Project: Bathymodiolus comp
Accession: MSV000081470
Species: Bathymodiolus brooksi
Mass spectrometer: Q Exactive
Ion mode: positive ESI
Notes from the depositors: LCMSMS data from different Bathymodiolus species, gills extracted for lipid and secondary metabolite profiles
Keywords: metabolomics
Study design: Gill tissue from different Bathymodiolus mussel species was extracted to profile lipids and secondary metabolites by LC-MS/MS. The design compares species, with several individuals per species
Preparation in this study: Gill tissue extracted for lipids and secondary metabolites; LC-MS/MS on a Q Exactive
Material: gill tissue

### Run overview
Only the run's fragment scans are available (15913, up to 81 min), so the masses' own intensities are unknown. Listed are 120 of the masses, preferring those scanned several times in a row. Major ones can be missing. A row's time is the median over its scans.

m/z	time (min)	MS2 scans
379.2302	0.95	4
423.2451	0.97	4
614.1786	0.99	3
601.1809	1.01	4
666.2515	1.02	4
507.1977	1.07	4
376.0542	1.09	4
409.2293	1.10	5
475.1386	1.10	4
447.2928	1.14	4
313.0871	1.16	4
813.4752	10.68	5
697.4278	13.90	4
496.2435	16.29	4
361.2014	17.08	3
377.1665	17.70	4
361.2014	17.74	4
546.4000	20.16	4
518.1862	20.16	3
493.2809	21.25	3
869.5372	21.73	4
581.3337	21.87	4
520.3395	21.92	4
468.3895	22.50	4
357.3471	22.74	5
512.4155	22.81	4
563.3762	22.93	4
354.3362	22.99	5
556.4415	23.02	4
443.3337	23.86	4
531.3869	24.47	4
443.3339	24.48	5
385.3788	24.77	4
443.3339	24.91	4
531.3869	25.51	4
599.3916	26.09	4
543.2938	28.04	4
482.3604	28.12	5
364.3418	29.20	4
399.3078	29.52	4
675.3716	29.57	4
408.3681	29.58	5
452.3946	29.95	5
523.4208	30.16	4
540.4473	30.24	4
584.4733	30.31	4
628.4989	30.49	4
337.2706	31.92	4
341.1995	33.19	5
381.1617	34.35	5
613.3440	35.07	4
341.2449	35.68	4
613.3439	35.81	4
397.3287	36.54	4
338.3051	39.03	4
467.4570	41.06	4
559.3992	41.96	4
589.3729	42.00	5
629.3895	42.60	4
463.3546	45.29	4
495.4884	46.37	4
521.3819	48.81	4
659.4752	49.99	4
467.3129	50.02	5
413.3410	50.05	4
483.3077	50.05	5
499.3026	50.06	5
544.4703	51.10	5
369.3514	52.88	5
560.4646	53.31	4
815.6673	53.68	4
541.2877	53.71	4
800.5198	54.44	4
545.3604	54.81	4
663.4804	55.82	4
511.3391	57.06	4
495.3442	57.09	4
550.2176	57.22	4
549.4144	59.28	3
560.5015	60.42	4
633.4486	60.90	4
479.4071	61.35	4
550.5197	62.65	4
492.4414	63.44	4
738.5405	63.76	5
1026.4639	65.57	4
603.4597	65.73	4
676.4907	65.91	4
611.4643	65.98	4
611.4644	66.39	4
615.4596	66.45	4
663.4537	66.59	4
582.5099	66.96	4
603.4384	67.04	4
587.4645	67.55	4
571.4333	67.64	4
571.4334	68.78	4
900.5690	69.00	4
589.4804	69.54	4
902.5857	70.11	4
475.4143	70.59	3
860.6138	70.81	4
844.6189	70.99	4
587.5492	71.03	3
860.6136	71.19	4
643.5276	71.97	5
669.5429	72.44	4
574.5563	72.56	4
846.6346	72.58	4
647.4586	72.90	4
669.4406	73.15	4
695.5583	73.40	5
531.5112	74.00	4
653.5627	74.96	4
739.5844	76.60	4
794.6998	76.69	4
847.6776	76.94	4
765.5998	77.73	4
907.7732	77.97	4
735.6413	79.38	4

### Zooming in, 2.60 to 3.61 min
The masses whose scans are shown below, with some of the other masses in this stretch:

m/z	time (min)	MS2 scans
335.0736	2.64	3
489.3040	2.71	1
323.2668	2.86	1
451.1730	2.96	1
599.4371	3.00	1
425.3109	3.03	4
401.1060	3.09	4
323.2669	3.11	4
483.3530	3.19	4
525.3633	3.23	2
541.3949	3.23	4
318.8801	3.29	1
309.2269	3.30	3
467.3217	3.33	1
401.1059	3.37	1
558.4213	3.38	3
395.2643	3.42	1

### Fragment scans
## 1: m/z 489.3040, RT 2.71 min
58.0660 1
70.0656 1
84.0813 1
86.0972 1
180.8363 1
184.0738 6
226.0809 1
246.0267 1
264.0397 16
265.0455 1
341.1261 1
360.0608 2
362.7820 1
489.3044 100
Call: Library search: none. Formula: undetermined. Small ions: 86.0972 C5H12N+, 70.0656 C4H8N+.

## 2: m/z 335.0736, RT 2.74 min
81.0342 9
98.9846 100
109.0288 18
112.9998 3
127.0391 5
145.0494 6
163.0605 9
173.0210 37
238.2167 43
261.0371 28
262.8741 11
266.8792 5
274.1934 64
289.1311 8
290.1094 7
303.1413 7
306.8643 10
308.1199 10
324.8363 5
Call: Likely formula C9H19O11P ([M+H]+, ion C9H20O11P+).
Candidates for C9H19O11P [M+H]+, with the chance of each: 0.18 Glycerylphosphoinositol, O=P(O)(OCC(O)CO)OC1C(O)C(O)C(O)C(O)C1O; 0.03 O=P(O)(OC(CO)CO)OC1C(O)C(O)C(O)C(O)C1O (in silico); 0.79 other
Assigned peaks: 261.0371 C6H14O9P+ loss of C3H6O2; 173.0210 C3H10O6P+; 163.0605 C6H11O5+; 145.0494 C6H9O4+; 127.0391 C6H7O3+; 109.0288 C6H5O2+; 98.9846 H4O4P+; 81.0342 C5H5O+

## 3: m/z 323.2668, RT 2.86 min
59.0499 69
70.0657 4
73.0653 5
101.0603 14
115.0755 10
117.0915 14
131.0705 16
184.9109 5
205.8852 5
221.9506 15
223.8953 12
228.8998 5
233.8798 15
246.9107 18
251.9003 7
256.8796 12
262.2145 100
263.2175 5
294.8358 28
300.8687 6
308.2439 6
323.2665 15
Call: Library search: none. Formula: undetermined. Small ions: 117.0915 C6H13O2+, 115.0755 C6H11O2+, 101.0603 C5H9O2+.

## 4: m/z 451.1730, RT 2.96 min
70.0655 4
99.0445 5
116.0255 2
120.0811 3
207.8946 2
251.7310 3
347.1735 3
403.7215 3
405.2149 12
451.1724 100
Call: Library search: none. Formula: undetermined. Small ions: 120.0811 C8H10N+, 99.0445 C5H7O2+, 70.0655 C4H8N+. Possible markers: 120.0811 (phenylalanine immonium), 70.0655 (proline immonium).

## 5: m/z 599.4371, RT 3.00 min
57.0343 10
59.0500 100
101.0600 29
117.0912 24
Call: [M+H]+ of C30H62O11; a weak lead is CC(O)COC(C)COC(C)COC(C)COC(C)COCC(C)OCC(C)OCC(C)OCC(C)OCC(C)O or something close to it. Class: Organooxygen compounds.
Assigned peaks: 117.0912 C6H13O2+; 101.0600 C5H9O2+; 59.0500 C3H7O+; 57.0343 C3H5O+

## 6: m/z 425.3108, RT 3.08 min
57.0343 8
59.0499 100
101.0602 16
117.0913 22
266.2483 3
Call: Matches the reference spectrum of PPG (7). Formula C21H44O8, ion [M+H]+, structure CC(O)COC(C)COC(C)COC(C)COC(C)COC(C)COC(C)CO. Compound class: Organooxygen compounds.
Assigned peaks: 117.0913 C6H13O2+; 59.0499 C3H7O+; 57.0343 C3H5O+

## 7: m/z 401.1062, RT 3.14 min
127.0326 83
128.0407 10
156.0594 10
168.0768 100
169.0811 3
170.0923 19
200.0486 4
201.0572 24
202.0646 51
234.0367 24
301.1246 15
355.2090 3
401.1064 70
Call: Likely formula C14H20N6O4S2 ([M+H]+, ion C14H21N6O4S2+). Class: Carboxylic acids and derivatives.
Candidates for C14H20N6O4S2 [M+H]+, with the chance of each: 0.44 ovothiol A disulfide, Cn1cnc(SSc2ncn(C)c2CC(N)C(=O)O)c1CC(N)C(=O)O; 0.14 Cn1cnc(CC(N)C(=O)O)c1SSc1c(CC(N)C(=O)O)ncn1C; 0.42 other
Assigned peaks: 401.1064 C14H21N6O4S2+ (precursor); 301.1246 C14H17N6S+; 234.0367 C7H12N3O2S2+; 202.0646 C7H12N3O2S+; 201.0572 C7H11N3O2S+•; 170.0923 C7H12N3O2+; 168.0768 C7H10N3O2+; 156.0594 C6H10N3S+; 127.0326 C5H7N2S+

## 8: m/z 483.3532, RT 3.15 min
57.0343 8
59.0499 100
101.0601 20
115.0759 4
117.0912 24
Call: [M+H]+ of PPG (8) (C24H50O9); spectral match. C(O)C(C)OCC(C)OCC(C)OCC(C)OCC(C)OCC(C)OCC(C)OCC(C)O. Belongs to Organic oxygen compounds > Organooxygen compounds.
Assigned peaks: 117.0912 C6H13O2+; 115.0759 C6H11O2+; 59.0499 C3H7O+; 57.0343 C3H5O+

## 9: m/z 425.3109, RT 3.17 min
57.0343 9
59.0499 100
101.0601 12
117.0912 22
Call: Level 2: PPG (7) | C21H44O8 | [M+H]+ | CC(O)COC(C)COC(C)COC(C)COC(C)COC(C)COC(C)CO. Class: Organic oxygen compounds / Organooxygen compounds.
Assigned peaks: 117.0912 C6H13O2+; 59.0499 C3H7O+; 57.0343 C3H5O+

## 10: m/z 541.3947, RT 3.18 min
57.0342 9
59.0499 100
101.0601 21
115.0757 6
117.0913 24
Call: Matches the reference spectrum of PPG (9). Formula C27H56O10, ion [M+H]+, structure CC(O)COC(C)COC(C)COC(C)COC(C)COC(C)COC(C)COC(C)COC(C)CO. Belongs to Organooxygen compounds.
Assigned peaks: 117.0913 C6H13O2+; 115.0757 C6H11O2+; 59.0499 C3H7O+; 57.0342 C3H5O+

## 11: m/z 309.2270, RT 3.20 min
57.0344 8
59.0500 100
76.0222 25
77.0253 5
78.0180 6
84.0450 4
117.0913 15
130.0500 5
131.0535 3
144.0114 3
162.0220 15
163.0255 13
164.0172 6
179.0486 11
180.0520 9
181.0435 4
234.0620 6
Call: Likely formula C15H32O6 ([M+H]+, ion C15H33O6+). Class: Organooxygen compounds.
Assigned peaks: 117.0913 C6H13O2+; 59.0500 C3H7O+; 57.0344 C3H5O+

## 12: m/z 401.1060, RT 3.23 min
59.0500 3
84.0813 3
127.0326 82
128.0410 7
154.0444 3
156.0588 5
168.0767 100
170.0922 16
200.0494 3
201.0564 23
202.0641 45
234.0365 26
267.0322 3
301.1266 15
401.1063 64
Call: Likely formula C14H20N6O4S2 ([M+H]+, ion C14H21N6O4S2+). Class: Carboxylic acids and derivatives.
Candidates for C14H20N6O4S2 [M+H]+, with the chance of each: 0.44 ovothiol A disulfide, Cn1cnc(SSc2ncn(C)c2CC(N)C(=O)O)c1CC(N)C(=O)O; 0.14 Cn1cnc(CC(N)C(=O)O)c1SSc1c(CC(N)C(=O)O)ncn1C; 0.42 other
Assigned peaks: 401.1063 C14H21N6O4S2+ (precursor); 301.1266 C11H21N6S2+ loss of C3O4; 234.0365 C7H12N3O2S2+; 170.0922 C7H12N3O2+; 168.0767 C7H10N3O2+; 156.0588 C6H10N3S+; 127.0326 C5H7N2S+

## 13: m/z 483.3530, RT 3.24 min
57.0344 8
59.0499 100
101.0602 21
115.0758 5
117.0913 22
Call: [M+H]+, C24H50O9, CC(O)COC(C)COC(C)COC(C)COC(C)COC(C)COC(C)COC(C)CO, PPG (8) [level 2]. Belongs to Organic oxygen compounds / Organooxygen compounds.
Assigned peaks: 117.0913 C6H13O2+; 115.0758 C6H11O2+; 59.0499 C3H7O+; 57.0344 C3H5O+

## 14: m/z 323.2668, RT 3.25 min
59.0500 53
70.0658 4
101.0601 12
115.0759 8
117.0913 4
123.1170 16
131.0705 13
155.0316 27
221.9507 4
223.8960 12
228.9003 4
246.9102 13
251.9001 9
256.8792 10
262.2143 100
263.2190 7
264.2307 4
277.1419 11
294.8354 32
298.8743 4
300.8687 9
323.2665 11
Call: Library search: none. Formula: undetermined. Small ions: 123.1170 C9H15+, 115.0759 C6H11O2+, 101.0601 C5H9O2+.

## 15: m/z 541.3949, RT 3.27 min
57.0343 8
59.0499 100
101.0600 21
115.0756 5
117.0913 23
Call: PPG (9), C27H56O10, [M+H]+, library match (level 2). SMILES CC(O)COC(C)COC(C)COC(C)COC(C)COC(C)COC(C)COC(C)COC(C)CO Regioisomers cannot be ruled out by MS2. Belongs to Organooxygen compounds.
Assigned peaks: 117.0913 C6H13O2+; 115.0756 C6H11O2+; 59.0499 C3H7O+; 57.0343 C3H5O+

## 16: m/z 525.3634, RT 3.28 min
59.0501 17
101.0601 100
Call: Composition C26H53O10+; not identified further. Class: Carboxylic acids and derivatives.
Candidates for C26H52O10 [M+H]+, with the chance of each: 0.28 CC(=O)OCCCOCCCOCCCOCCCOCCCOCCCOCCCOCCCO; 0.03 CCCCCCCOCCOCCOCCOCCOCCOCCOCCOCCC(=O)OCC; 0.69 other
Assigned peaks: 101.0601 C5H9O2+; 59.0501 C3H7O+

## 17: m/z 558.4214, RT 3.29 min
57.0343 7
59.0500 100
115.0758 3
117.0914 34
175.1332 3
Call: PPG (9), CC(O)COC(C)COC(C)COC(C)COC(C)COC(C)COC(C)COC(C)COC(C)CO or a close isomer (C27H56O10, [M+NH4]+). Class: Organooxygen compounds.
Candidates for C27H56O10 [M+NH4]+, with the chance of each: 0.49 PPG (9), CC(O)COC(C)COC(C)COC(C)COC(C)COC(C)COC(C)COC(C)COC(C)CO; 0.51 other
Assigned peaks: 117.0914 C6H13O2+; 59.0500 C3H7O+; 57.0343 C3H5O+

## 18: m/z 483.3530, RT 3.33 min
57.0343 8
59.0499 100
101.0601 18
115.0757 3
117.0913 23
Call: [M+H]+, C24H50O9, CC(O)COC(C)COC(C)COC(C)COC(C)COC(C)COC(C)COC(C)CO, PPG (8) [level 2]. Compound class: Organic oxygen compounds / Organooxygen compounds.
Assigned peaks: 117.0913 C6H13O2+; 115.0757 C6H11O2+; 59.0499 C3H7O+; 57.0343 C3H5O+

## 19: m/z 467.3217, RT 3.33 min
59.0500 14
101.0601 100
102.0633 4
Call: Tentative composition C23H47O9+.
Candidates for C23H46O9 [M+H]+, with the chance of each: 0.11 CC(=O)OC(C)COC(C)COC(C)COC(C)COC(C)COC(C)COC(C)CO (in silico); 0.89 other
Assigned peaks: 101.0601 C5H9O2+; 59.0500 C3H7O+

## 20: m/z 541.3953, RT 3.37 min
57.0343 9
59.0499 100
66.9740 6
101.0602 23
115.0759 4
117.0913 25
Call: [M+H]+ of PPG (9) (C27H56O10); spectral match. CC(O)COC(C)COC(C)COC(C)COC(C)COC(C)COC(C)COC(C)COC(C)CO. (Organic oxygen compounds > Organooxygen compounds).
Assigned peaks: 117.0913 C6H13O2+; 115.0759 C6H11O2+; 59.0499 C3H7O+; 57.0343 C3H5O+

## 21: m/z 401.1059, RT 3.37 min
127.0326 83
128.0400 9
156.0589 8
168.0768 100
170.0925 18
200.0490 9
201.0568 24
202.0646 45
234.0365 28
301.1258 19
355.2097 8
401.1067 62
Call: Likely formula C14H20N6O4S2 ([M+H]+, ion C14H21N6O4S2+). Class: Carboxylic acids and derivatives.
Candidates for C14H20N6O4S2 [M+H]+, with the chance of each: 0.44 ovothiol A disulfide, Cn1cnc(SSc2ncn(C)c2CC(N)C(=O)O)c1CC(N)C(=O)O; 0.14 Cn1cnc(CC(N)C(=O)O)c1SSc1c(CC(N)C(=O)O)ncn1C; 0.42 other
Assigned peaks: 401.1067 C14H21N6O4S2+ (precursor); 234.0365 C7H12N3O2S2+; 202.0646 C7H12N3O2S+; 200.0490 C7H10N3O2S+; 170.0925 C7H12N3O2+; 168.0768 C7H10N3O2+; 156.0589 C6H10N3S+; 127.0326 C5H7N2S+

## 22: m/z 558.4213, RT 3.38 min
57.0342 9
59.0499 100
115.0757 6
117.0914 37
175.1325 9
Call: PPG (9), CC(O)COC(C)COC(C)COC(C)COC(C)COC(C)COC(C)COC(C)COC(C)CO or a close isomer (C27H56O10, [M+NH4]+). Class: Organooxygen compounds.
Candidates for C27H56O10 [M+NH4]+, with the chance of each: 0.49 PPG (9), CC(O)COC(C)COC(C)COC(C)COC(C)COC(C)COC(C)COC(C)COC(C)CO; 0.51 other
Assigned peaks: 175.1325 C9H19O3+; 117.0914 C6H13O2+; 115.0757 C6H11O2+; 59.0499 C3H7O+; 57.0342 C3H5O+

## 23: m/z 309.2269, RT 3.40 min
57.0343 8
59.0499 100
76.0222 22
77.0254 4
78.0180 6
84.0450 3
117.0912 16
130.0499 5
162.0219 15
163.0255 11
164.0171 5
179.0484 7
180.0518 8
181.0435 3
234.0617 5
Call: Likely formula C15H32O6 ([M+H]+, ion C15H33O6+). Class: Organooxygen compounds.
Assigned peaks: 117.0912 C6H13O2+; 59.0499 C3H7O+; 57.0343 C3H5O+

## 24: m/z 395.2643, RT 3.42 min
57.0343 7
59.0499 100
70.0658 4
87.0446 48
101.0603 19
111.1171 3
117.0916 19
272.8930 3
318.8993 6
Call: Tentative composition C19H39O8+.
Assigned peaks: 117.0916 C6H13O2+; 101.0603 C5H9O2+; 87.0446 C4H7O2+; 59.0499 C3H7O+; 57.0343 C3H5O+

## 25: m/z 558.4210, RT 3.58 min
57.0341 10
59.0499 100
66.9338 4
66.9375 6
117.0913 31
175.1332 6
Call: PPG (9), CC(O)COC(C)COC(C)COC(C)COC(C)COC(C)COC(C)COC(C)COC(C)CO or a close isomer (C27H56O10, [M+NH4]+). Class: Organooxygen compounds.
Candidates for C27H56O10 [M+NH4]+, with the chance of each: 0.48 PPG (9), CC(O)COC(C)COC(C)COC(C)COC(C)COC(C)COC(C)COC(C)COC(C)CO; 0.52 other
Assigned peaks: 175.1332 C9H19O3+; 117.0913 C6H13O2+; 59.0499 C3H7O+; 57.0341 C3H5O+

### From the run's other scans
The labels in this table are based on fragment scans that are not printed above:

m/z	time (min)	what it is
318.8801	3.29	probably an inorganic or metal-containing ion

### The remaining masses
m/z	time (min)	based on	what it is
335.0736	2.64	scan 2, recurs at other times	probably C9H19O11P [M+H]+ (perhaps background, or a peak's tail)
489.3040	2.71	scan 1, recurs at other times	unlabelled (perhaps background, or a peak's tail)
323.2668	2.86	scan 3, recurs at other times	unlabelled (perhaps background, or a peak's tail)
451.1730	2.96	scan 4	unlabelled
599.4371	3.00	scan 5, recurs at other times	tentatively CC(O)COC(C)COC(C)COC(C)COC(C)COCC(C)OCC(C)OCC(C)OCC(C)OCC(C)O or an isomer, C30H62O11 [M+H]+, usually a lab contaminant (perhaps background, or a peak's tail)
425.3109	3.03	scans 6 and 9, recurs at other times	putatively PPG (7), C21H44O8 [M+H]+, usually a lab contaminant (perhaps background, or a peak's tail)
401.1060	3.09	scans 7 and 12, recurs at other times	probably C14H20N6O4S2 [M+H]+ (perhaps background, or a peak's tail)
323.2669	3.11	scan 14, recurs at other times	unlabelled (perhaps background, or a peak's tail)
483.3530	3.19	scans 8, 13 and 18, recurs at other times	putatively PPG (8), C24H50O9 [M+H]+, usually a lab contaminant (perhaps background, or a peak's tail)
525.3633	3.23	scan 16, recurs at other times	C26H53O10+ (perhaps background, or a peak's tail)
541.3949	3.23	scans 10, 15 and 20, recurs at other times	putatively PPG (9), C27H56O10 [M+H]+, usually a lab contaminant (perhaps background, or a peak's tail)
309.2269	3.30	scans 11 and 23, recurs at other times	probably C15H32O6 [M+H]+ (perhaps background, or a peak's tail)
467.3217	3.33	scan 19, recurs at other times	tentatively C23H47O9+ (perhaps background, or a peak's tail)
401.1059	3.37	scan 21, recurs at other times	probably C14H20N6O4S2 [M+H]+ (perhaps background, or a peak's tail)
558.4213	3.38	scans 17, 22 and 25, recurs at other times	PPG (9) or an isomer, C27H56O10 [M+NH4]+, usually a lab contaminant (perhaps background, or a peak's tail)
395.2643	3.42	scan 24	tentatively C19H39O8+